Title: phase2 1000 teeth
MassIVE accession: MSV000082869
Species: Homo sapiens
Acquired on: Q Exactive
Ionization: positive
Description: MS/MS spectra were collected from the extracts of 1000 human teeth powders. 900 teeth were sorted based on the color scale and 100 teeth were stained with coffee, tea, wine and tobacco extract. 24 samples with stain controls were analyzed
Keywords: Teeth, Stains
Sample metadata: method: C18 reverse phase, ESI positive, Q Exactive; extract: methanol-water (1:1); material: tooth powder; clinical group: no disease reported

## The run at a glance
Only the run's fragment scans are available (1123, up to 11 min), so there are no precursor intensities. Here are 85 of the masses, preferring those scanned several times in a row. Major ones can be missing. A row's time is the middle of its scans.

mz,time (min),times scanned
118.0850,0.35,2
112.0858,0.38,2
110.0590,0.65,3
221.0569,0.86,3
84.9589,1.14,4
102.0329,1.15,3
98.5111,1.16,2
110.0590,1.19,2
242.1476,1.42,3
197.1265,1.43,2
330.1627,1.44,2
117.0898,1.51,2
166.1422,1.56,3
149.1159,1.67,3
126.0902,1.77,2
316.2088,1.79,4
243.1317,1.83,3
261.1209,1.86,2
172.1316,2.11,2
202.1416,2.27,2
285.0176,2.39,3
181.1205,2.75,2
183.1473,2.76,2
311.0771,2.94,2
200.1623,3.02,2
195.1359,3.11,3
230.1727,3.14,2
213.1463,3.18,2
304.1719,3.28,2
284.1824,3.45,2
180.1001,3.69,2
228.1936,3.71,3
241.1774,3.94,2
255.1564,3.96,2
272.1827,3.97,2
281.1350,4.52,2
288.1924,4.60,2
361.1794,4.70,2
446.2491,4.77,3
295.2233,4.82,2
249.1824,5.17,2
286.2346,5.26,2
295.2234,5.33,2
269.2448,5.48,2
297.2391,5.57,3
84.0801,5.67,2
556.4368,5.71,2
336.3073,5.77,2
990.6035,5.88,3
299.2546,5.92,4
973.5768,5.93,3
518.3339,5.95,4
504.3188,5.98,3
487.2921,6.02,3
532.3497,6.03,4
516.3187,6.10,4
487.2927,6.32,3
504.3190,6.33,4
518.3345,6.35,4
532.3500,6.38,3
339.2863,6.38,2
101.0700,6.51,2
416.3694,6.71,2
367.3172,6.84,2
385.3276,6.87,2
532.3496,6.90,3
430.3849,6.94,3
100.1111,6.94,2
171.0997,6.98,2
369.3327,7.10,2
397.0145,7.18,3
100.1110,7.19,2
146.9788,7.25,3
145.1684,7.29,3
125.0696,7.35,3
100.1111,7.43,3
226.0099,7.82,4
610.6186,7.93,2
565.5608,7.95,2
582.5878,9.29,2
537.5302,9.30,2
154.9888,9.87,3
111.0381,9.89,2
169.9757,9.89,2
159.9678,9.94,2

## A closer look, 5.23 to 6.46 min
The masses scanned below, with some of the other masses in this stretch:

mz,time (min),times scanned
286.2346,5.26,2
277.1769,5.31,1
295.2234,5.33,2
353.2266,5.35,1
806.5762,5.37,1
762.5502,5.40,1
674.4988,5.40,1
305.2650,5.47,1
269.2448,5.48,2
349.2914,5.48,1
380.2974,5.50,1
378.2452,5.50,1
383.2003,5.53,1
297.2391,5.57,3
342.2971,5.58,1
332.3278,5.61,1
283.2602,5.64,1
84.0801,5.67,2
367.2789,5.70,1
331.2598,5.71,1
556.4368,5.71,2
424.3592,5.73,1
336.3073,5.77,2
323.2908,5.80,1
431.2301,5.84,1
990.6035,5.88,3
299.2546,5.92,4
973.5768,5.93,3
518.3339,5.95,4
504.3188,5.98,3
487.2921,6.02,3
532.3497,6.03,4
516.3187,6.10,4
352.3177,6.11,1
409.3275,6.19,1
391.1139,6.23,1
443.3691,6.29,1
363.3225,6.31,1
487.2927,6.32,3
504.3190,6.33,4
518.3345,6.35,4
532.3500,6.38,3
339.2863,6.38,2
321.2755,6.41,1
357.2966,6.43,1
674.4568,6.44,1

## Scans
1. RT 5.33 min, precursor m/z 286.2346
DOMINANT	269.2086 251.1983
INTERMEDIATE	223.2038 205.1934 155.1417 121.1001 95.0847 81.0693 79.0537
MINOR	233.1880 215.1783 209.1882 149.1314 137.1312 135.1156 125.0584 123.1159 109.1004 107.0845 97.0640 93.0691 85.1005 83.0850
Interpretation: Ion formula C16H32NO3+; adduct and structure open.
Annotated peaks: 269.2086: C16H29O3+ (loss of NH3); 251.1983: C16H27O2+ (loss of H2O + NH3); 233.1880: C16H25O+ (loss of 2 H2O + NH3); 223.2038: C15H27O+ (loss of CH5NO2); 215.1783: C16H23+; 205.1934: C15H25+; 155.1417: C10H19O+; 149.1314: C11H17+; 137.1312: C10H17+; 135.1156: C10H15+; 123.1159: C9H15+; 121.1001: C9H13+; 109.1004: C8H13+; 107.0845: C8H11+; 97.0640: C6H9O+; 95.0847: C7H11+; 93.0691: C7H9+; 85.1005: C6H13+; 81.0693: C6H9+; 79.0537: C6H7+

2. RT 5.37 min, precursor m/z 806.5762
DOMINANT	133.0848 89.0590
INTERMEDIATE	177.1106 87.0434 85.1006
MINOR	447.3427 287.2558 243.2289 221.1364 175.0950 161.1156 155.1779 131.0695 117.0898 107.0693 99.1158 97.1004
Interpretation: Ion C39H84NO15+, likely [M+NH4]+ of C39H80O15; structure open.
Annotated peaks: 243.2289: C15H31O2+; 177.1106: C8H17O4+; 133.0848: C6H13O3+; 131.0695: C6H11O3+; 117.0898: C6H13O2+; 107.0693: C4H11O3+; 89.0590: C4H9O2+; 87.0434: C4H7O2+; 85.1006: C6H13+

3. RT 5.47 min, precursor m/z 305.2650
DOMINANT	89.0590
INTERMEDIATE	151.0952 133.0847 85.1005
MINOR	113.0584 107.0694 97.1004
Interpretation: [M+H]+ of C17H36O4; probably 2-[2-(2-undecoxyethoxy)ethoxy]ethanol, CCCCCCCCCCCOCCOCCOCCO or a near isomer.
Annotated peaks: 151.0952: C6H15O4+; 107.0694: C4H11O3+; 85.1005: C6H13+

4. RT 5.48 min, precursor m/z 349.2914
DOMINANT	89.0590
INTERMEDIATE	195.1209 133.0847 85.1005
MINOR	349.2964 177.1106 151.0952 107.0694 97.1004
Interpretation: Ion formula C19H41O5+; adduct and structure open.
Annotated peaks: 195.1209: C8H19O5+; 151.0952: C6H15O4+; 107.0694: C4H11O3+; 85.1005: C6H13+

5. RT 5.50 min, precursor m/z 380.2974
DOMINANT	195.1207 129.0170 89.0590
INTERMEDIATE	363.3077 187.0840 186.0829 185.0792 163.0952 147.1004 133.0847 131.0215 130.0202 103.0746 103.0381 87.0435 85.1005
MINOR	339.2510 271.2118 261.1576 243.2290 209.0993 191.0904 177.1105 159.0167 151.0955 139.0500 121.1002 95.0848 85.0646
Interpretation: Ion C19H42NO6+, likely [M+NH4]+ of C19H38O6; structure open.
Annotated peaks: 243.2290: C15H31O2+; 209.0993: C8H17O6+; 195.1207: C8H19O5+; 191.0904: C8H15O5+; 185.0792: C9H13O4+; 177.1105: C8H17O4+; 163.0952: C7H15O4+; 151.0955: C6H15O4+; 147.1004: C7H15O3+; 133.0847: C6H13O3+; 129.0170: C5H5O4+; 121.1002: C9H13+; 103.0746: C5H11O2+; 103.0381: C4H7O3+; 95.0848: C7H11+; 89.0590: C4H9O2+; 87.0435: C4H7O2+; 85.1005: C6H13+; 85.0646: C5H9O+
Structure candidates for C19H38O6 [M+NH4]+, most likely first: 2-[2-[2-(2-undecoxyethoxy)ethoxy]ethoxy]acetic acid, CCCCCCCCCCCOCCOCCOCCOCC(=O)O (0.11); other (0.89)

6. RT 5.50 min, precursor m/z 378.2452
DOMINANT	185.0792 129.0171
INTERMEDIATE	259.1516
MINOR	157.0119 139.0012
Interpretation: [M+NH4]+, C18H32O7, CCCCOC(=O)CC(O)(CC(=O)OCCCC)C(=O)OCCCC, Tributyl citrate [level 2].
Annotated peaks: 259.1516: C13H23O5+; 185.0792: C9H13O4+; 157.0119: C6H5O5+; 129.0171: C5H5O4+

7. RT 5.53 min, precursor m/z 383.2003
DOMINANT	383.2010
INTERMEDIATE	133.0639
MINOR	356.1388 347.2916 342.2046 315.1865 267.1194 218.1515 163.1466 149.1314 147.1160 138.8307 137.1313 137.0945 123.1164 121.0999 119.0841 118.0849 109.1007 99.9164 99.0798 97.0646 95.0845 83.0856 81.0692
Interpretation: Comes out with scan 6, and together they fit one molecule, C18H32O7, as [M+NH4]+ there and [M+Na]+ here. Tributyl citrate, CCCCOC(=O)CC(O)(CC(=O)OCCCC)C(=O)OCCCC or a close isomer (C18H32O7, [M+Na]+). This ion alone may not settle the call.
Annotated peaks: 383.2010: C18H32NaO7+ (precursor); 163.1466: C12H19+; 149.1314: C11H17+; 147.1160: C11H15+; 137.1313: C10H17+; 137.0945: C9H13O+; 133.0639: C9H9O+; 123.1164: C9H15+; 121.0999: C9H13+; 119.0841: C9H11+; 109.1007: C8H13+; 99.0798: C6H11O+; 97.0646: C6H9O+; 95.0845: C7H11+; 83.0856: C6H11+; 81.0692: C6H9+

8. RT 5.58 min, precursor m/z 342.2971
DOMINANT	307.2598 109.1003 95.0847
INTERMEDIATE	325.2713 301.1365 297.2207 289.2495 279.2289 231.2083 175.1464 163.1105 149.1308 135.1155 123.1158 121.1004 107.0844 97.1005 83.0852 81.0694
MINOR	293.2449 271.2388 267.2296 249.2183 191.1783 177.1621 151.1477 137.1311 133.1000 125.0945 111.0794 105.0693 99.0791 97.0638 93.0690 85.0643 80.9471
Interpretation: Ion C20H40NO3+, likely [M+NH4]+ of C20H36O3; structure open.
Annotated peaks: 325.2713: C20H37O3+ (loss of NH3); 307.2598: C20H35O2+ (loss of H2O + NH3); 293.2449: C19H33O2+; 289.2495: C20H33O+ (loss of 2 H2O + NH3); 279.2289: C18H31O2+; 271.2388: C20H31+; 267.2296: C17H31O2+ (loss of C3H9NO); 249.2183: C17H29O+; 231.2083: C17H27+; 177.1621: C13H21+; 175.1464: C13H19+; 163.1105: C11H15O+; 151.1477: C11H19+; 149.1308: C11H17+; 137.1311: C10H17+; 135.1155: C10H15+; 133.1000: C10H13+; 125.0945: C8H13O+; 123.1158: C9H15+; 121.1004: C9H13+; 111.0794: C7H11O+; 109.1003: C8H13+; 107.0844: C8H11+; 105.0693: C8H9+; 99.0791: C6H11O+; 97.1005: C7H13+; 97.0638: C6H9O+; 95.0847: C7H11+; 93.0690: C7H9+; 85.0643: C5H9O+; 83.0852: C6H11+; 81.0694: C6H9+

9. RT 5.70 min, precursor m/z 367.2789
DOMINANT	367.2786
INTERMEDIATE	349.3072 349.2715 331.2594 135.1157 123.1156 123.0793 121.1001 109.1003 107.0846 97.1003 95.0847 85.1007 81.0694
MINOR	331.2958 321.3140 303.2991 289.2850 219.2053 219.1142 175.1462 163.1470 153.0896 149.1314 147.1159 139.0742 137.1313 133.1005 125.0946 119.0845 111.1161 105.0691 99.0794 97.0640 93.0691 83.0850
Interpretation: Ranked ion formulas (unconfirmed): C20H40NaO4+, score 0.14. Mass differences fit 2 H2O to 331.2594. Low-mass fragments fit 163.1470 C12H19+, 153.0896 C9H13O2+, 149.1314 C11H17+, 147.1159 C11H15+, 139.0742 C8H11O2+, 137.1313 C10H17+, 135.1157 C10H15+, 125.0946 C8H13O+, 123.1156 C9H15+, 123.0793 C8H11O+, 121.1001 C9H13+, 119.0845 C9H11+, 111.1161 C8H15+, 109.1003 C8H13+, 107.0846 C8H11+, 105.0691 C8H9+, 99.0794 C6H11O+, 97.1003 C7H13+, 97.0640 C6H9O+, 95.0847 C7H11+, 93.0691 C7H9+, 85.1007 C6H13+, 83.0850 C6H11+, 81.0694 C6H9+.

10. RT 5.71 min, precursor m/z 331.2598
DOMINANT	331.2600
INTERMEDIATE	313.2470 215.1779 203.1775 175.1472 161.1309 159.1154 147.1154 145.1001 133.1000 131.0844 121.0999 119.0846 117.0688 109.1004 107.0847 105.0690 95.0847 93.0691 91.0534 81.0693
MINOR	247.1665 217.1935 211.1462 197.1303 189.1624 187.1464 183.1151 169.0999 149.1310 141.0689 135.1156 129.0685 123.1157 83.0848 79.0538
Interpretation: Ion formula C22H35O2+; adduct and structure open.
Annotated peaks: 331.2600: C22H35O2+ (precursor); 247.1665: C16H23O2+ (loss of C6H12); 217.1935: C16H25+; 215.1779: C16H23+; 203.1775: C15H23+; 189.1624: C14H21+; 187.1464: C14H19+; 175.1472: C13H19+; 169.0999: C13H13+; 161.1309: C12H17+; 159.1154: C12H15+; 149.1310: C11H17+; 147.1154: C11H15+; 145.1001: C11H13+; 141.0689: C11H9+; 135.1156: C10H15+; 133.1000: C10H13+; 131.0844: C10H11+; 129.0685: C10H9+; 123.1157: C9H15+; 121.0999: C9H13+; 119.0846: C9H11+; 117.0688: C9H9+; 109.1004: C8H13+; 107.0847: C8H11+; 105.0690: C8H9+; 95.0847: C7H11+; 93.0691: C7H9+; 91.0534: C7H7+; 83.0848: C6H11+; 81.0693: C6H9+; 79.0538: C6H7+

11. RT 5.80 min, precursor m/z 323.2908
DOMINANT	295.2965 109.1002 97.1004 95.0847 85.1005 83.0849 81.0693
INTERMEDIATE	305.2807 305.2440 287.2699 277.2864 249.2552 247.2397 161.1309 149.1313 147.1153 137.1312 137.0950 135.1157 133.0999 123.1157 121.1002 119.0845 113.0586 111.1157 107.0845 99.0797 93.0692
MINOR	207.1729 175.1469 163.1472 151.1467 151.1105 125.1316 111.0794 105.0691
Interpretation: Ion formula C21H39O2+; adduct and structure open.
Annotated peaks: 305.2807: C21H37O+ (loss of H2O); 295.2965: C20H39O+ (loss of CO); 287.2699: C21H35+ (loss of 2 H2O); 277.2864: C20H37+ (loss of CH2O2); 249.2552: C18H33+ (loss of C3H6O2); 247.2397: C18H31+ (loss of C3H8O2); 207.1729: C14H23O+; 175.1469: C13H19+; 163.1472: C12H19+; 161.1309: C12H17+; 151.1467: C11H19+; 151.1105: C10H15O+; 149.1313: C11H17+; 147.1153: C11H15+; 137.1312: C10H17+; 137.0950: C9H13O+; 135.1157: C10H15+; 133.0999: C10H13+; 125.1316: C9H17+; 123.1157: C9H15+; 121.1002: C9H13+; 119.0845: C9H11+; 113.0586: C6H9O2+; 111.1157: C8H15+; 111.0794: C7H11O+; 109.1002: C8H13+; 107.0845: C8H11+; 105.0691: C8H9+; 99.0797: C6H11O+; 97.1004: C7H13+; 95.0847: C7H11+; 93.0692: C7H9+; 85.1005: C6H13+; 83.0849: C6H11+; 81.0693: C6H9+

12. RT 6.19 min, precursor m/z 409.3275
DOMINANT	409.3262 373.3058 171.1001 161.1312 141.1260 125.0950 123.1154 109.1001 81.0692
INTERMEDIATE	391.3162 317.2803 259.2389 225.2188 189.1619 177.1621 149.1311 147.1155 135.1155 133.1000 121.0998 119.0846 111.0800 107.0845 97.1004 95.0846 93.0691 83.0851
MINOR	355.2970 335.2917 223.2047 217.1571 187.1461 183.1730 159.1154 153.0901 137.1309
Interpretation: Ion formula C25H45O4+; adduct and structure open.
Annotated peaks: 409.3262: C25H45O4+ (precursor); 391.3162: C25H43O3+ (loss of H2O); 373.3058: C25H41O2+ (loss of 2 H2O); 355.2970: C25H39O+ (loss of 3 H2O); 335.2917: C22H39O2+ (loss of C3H6O2); 317.2803: C22H37O+ (loss of C3H8O3); 259.2389: C19H31+; 225.2188: C15H29O+; 217.1571: C15H21O+; 189.1619: C14H21+; 187.1461: C14H19+; 183.1730: C12H23O+; 177.1621: C13H21+; 171.1001: C9H15O3+; 161.1312: C12H17+; 159.1154: C12H15+; 153.0901: C9H13O2+; 149.1311: C11H17+; 147.1155: C11H15+; 141.1260: C9H17O+; 137.1309: C10H17+; 135.1155: C10H15+; 133.1000: C10H13+; 125.0950: C8H13O+; 123.1154: C9H15+; 121.0998: C9H13+; 119.0846: C9H11+; 111.0800: C7H11O+; 109.1001: C8H13+; 107.0845: C8H11+; 97.1004: C7H13+; 95.0846: C7H11+; 93.0691: C7H9+; 83.0851: C6H11+; 81.0692: C6H9+

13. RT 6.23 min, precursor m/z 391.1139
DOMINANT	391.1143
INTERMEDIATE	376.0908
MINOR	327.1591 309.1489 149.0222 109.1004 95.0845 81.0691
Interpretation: Tentative composition C23H19O6+.
Annotated peaks: 391.1143: C23H19O6+ (precursor); 376.0908: C22H16O6+•; 149.0222: C8H5O3+

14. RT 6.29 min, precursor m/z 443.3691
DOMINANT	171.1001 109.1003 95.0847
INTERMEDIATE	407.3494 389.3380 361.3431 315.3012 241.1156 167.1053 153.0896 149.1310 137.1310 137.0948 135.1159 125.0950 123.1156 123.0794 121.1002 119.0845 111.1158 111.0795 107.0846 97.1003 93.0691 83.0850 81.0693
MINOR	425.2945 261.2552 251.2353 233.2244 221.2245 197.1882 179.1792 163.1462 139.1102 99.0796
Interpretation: Tentative composition C26H51O5+.
Annotated peaks: 407.3494: C26H47O3+ (loss of 2 H2O); 389.3380: C26H45O2+ (loss of 3 H2O); 361.3431: C25H45O+; 315.3012: C23H39+; 233.2244: C17H29+; 221.2245: C16H29+; 197.1882: C13H25O+; 171.1001: C9H15O3+; 167.1053: C10H15O2+; 163.1462: C12H19+; 153.0896: C9H13O2+; 149.1310: C11H17+; 139.1102: C9H15O+; 137.1310: C10H17+; 137.0948: C9H13O+; 135.1159: C10H15+; 125.0950: C8H13O+; 123.1156: C9H15+; 123.0794: C8H11O+; 121.1002: C9H13+; 119.0845: C9H11+; 111.1158: C8H15+; 111.0795: C7H11O+; 109.1003: C8H13+; 107.0846: C8H11+; 99.0796: C6H11O+; 97.1003: C7H13+; 95.0847: C7H11+; 93.0691: C7H9+; 83.0850: C6H11+; 81.0693: C6H9+

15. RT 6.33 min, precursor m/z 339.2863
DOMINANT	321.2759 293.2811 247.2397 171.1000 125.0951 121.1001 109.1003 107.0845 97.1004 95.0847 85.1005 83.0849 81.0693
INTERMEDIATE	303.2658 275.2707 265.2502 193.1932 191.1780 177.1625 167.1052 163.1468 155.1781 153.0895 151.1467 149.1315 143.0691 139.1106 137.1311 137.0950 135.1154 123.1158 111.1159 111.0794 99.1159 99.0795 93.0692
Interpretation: Ion formula C21H39O3+; adduct and structure open.
Annotated peaks: 321.2759: C21H37O2+ (loss of H2O); 303.2658: C21H35O+ (loss of 2 H2O); 293.2811: C20H37O+ (loss of CH2O2); 275.2707: C20H35+ (loss of CH2O2 + H2O); 265.2502: C18H33O+ (loss of C3H6O2); 247.2397: C18H31+ (loss of C3H8O3); 193.1932: C14H25+; 191.1780: C14H23+; 177.1625: C13H21+; 171.1000: C9H15O3+; 167.1052: C10H15O2+; 163.1468: C12H19+; 155.1781: C11H23+; 153.0895: C9H13O2+; 151.1467: C11H19+; 149.1315: C11H17+; 143.0691: C7H11O3+; 139.1106: C9H15O+; 137.1311: C10H17+; 137.0950: C9H13O+; 135.1154: C10H15+; 125.0951: C8H13O+; 123.1158: C9H15+; 121.1001: C9H13+; 111.1159: C8H15+; 111.0794: C7H11O+; 109.1003: C8H13+; 107.0845: C8H11+; 99.1159: C7H15+; 99.0795: C6H11O+; 97.1004: C7H13+; 95.0847: C7H11+; 93.0692: C7H9+; 85.1005: C6H13+; 83.0849: C6H11+; 81.0693: C6H9+

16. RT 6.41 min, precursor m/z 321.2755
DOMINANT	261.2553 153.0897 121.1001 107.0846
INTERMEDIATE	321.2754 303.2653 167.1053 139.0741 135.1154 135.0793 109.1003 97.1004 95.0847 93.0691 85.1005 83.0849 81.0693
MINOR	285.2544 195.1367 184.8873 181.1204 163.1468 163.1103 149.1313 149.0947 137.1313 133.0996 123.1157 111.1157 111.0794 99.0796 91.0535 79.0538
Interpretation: Ion formula C21H37O2+; adduct and structure open.
Annotated peaks: 321.2754: C21H37O2+ (precursor); 303.2653: C21H35O+ (loss of H2O); 285.2544: C21H33+ (loss of 2 H2O); 261.2553: C19H33+ (loss of C2H4O2); 195.1367: C12H19O2+; 181.1204: C11H17O2+; 167.1053: C10H15O2+; 163.1468: C12H19+; 163.1103: C11H15O+; 153.0897: C9H13O2+; 149.1313: C11H17+; 149.0947: C10H13O+; 139.0741: C8H11O2+; 137.1313: C10H17+; 135.1154: C10H15+; 135.0793: C9H11O+; 123.1157: C9H15+; 121.1001: C9H13+; 111.1157: C8H15+; 111.0794: C7H11O+; 109.1003: C8H13+; 107.0846: C8H11+; 99.0796: C6H11O+; 97.1004: C7H13+; 95.0847: C7H11+; 93.0691: C7H9+; 85.1005: C6H13+; 83.0849: C6H11+; 81.0693: C6H9+; 79.0538: C6H7+

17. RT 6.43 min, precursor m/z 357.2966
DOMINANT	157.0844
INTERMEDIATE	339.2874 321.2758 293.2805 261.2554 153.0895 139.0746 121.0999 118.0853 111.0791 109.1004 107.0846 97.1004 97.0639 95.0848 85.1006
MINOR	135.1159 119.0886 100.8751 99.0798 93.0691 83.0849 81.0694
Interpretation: Ion C21H41O4+, likely [M+H]+ of C21H40O4; structure open.
Annotated peaks: 321.2758: C21H37O2+ (loss of 2 H2O); 293.2805: C20H37O+ (loss of CH2O2 + H2O); 261.2554: C19H33+; 157.0844: C8H13O3+; 153.0895: C9H13O2+; 139.0746: C8H11O2+; 135.1159: C10H15+; 121.0999: C9H13+; 111.0791: C7H11O+; 109.1004: C8H13+; 107.0846: C8H11+; 99.0798: C6H11O+; 97.1004: C7H13+; 97.0639: C6H9O+; 95.0848: C7H11+; 93.0691: C7H9+; 85.1006: C6H13+; 83.0849: C6H11+; 81.0694: C6H9+

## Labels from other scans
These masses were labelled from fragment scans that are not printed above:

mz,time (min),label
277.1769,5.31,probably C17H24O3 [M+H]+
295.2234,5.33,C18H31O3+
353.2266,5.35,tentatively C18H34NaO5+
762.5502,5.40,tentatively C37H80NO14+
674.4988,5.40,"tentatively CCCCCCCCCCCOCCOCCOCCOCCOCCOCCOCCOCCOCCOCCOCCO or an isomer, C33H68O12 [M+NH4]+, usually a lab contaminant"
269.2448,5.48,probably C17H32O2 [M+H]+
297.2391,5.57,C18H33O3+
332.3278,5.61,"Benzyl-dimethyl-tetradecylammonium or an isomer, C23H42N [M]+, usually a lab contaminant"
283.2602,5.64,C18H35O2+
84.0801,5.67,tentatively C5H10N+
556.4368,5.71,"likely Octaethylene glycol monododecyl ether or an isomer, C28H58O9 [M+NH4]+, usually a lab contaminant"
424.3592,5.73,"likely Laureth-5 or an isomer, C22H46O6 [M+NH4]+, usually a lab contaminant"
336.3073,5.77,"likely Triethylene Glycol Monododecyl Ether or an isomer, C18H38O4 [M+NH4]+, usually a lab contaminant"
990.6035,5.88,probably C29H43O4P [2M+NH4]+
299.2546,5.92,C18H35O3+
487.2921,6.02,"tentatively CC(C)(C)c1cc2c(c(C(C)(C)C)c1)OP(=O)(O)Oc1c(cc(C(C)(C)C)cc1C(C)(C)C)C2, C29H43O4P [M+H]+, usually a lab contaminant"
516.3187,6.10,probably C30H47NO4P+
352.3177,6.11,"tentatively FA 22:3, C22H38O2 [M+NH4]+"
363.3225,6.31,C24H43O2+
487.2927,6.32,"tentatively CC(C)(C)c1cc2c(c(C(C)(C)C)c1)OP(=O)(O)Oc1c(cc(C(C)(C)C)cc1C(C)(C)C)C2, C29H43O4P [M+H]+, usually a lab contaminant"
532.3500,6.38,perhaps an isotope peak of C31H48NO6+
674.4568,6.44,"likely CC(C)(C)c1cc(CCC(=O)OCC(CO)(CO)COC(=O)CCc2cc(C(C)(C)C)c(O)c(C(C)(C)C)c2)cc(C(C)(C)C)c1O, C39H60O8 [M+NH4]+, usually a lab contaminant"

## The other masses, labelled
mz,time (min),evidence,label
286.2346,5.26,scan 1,C16H32NO3+
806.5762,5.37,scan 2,probably C39H80O15 [M+NH4]+
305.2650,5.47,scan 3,"likely 2-[2-(2-undecoxyethoxy)ethoxy]ethanol or an isomer, C17H36O4 [M+H]+, usually a lab contaminant"
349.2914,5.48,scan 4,C19H41O5+
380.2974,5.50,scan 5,probably C19H38O6 [M+NH4]+
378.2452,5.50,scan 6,"putatively Tributyl citrate, C18H32O7 [M+NH4]+, usually a lab contaminant"
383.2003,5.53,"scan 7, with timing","probably [M+Na]+ of the molecule that gives 378.2452 (putatively Tributyl citrate), usually a lab contaminant"
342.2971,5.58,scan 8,probably C20H36O3 [M+NH4]+
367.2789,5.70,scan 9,unknown
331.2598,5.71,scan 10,C22H35O2+
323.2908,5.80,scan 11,C21H39O2+
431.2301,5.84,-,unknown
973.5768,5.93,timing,probably [2M+H]+ of the molecule that gives 990.6035 (C29H43O4P)
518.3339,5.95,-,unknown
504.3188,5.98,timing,"probably [M+NH4]+ of the molecule that gives 487.2921 (C29H43O4P), usually a lab contaminant"
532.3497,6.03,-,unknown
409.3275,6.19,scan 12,C25H45O4+
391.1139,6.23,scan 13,tentatively C23H19O6+
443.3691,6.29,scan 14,tentatively C26H51O5+
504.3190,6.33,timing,"probably [M+NH4]+ of the molecule that gives 487.2927 (C29H43O4P), usually a lab contaminant"
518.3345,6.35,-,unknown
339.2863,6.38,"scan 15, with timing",probably [M+H-H2O]+ of the molecule that gives 357.2966 (C21H40O4)
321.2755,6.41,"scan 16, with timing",probably [M+H-2H2O]+ of the molecule that gives 357.2966 (C21H40O4)
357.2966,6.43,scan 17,probably C21H40O4 [M+H]+

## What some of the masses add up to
- At 5.50 min, 2 masses probably come from one molecule, putatively Tributyl citrate (C18H32O7), usually a lab contaminant: 378.2452 [M+NH4]+ and 383.2003 [M+Na]+.
- At 5.88 min, 2 masses probably come from one molecule, C29H43O4P: 990.6035 [2M+NH4]+ and 973.5768 [2M+H]+.
- At 6.02 min, 2 masses probably come from one molecule, tentatively CC(C)(C)c1cc2c(c(C(C)(C)C)c1)OP(=O)(O)Oc1c(cc(C(C)(C)C)cc1C(C)(C)C)C2 (C29H43O4P), usually a lab contaminant: 487.2921 [M+H]+ and 504.3188 [M+NH4]+.
- At 6.32 min, 2 masses probably come from one molecule, tentatively CC(C)(C)c1cc2c(c(C(C)(C)C)c1)OP(=O)(O)Oc1c(cc(C(C)(C)C)cc1C(C)(C)C)C2 (C29H43O4P), usually a lab contaminant: 487.2927 [M+H]+ and 504.3190 [M+NH4]+.
- At 6.43 min, 3 masses probably come from one molecule, C21H40O4: 357.2966 [M+H]+, 339.2863 [M+H-H2O]+ and 321.2755 [M+H-2H2O]+.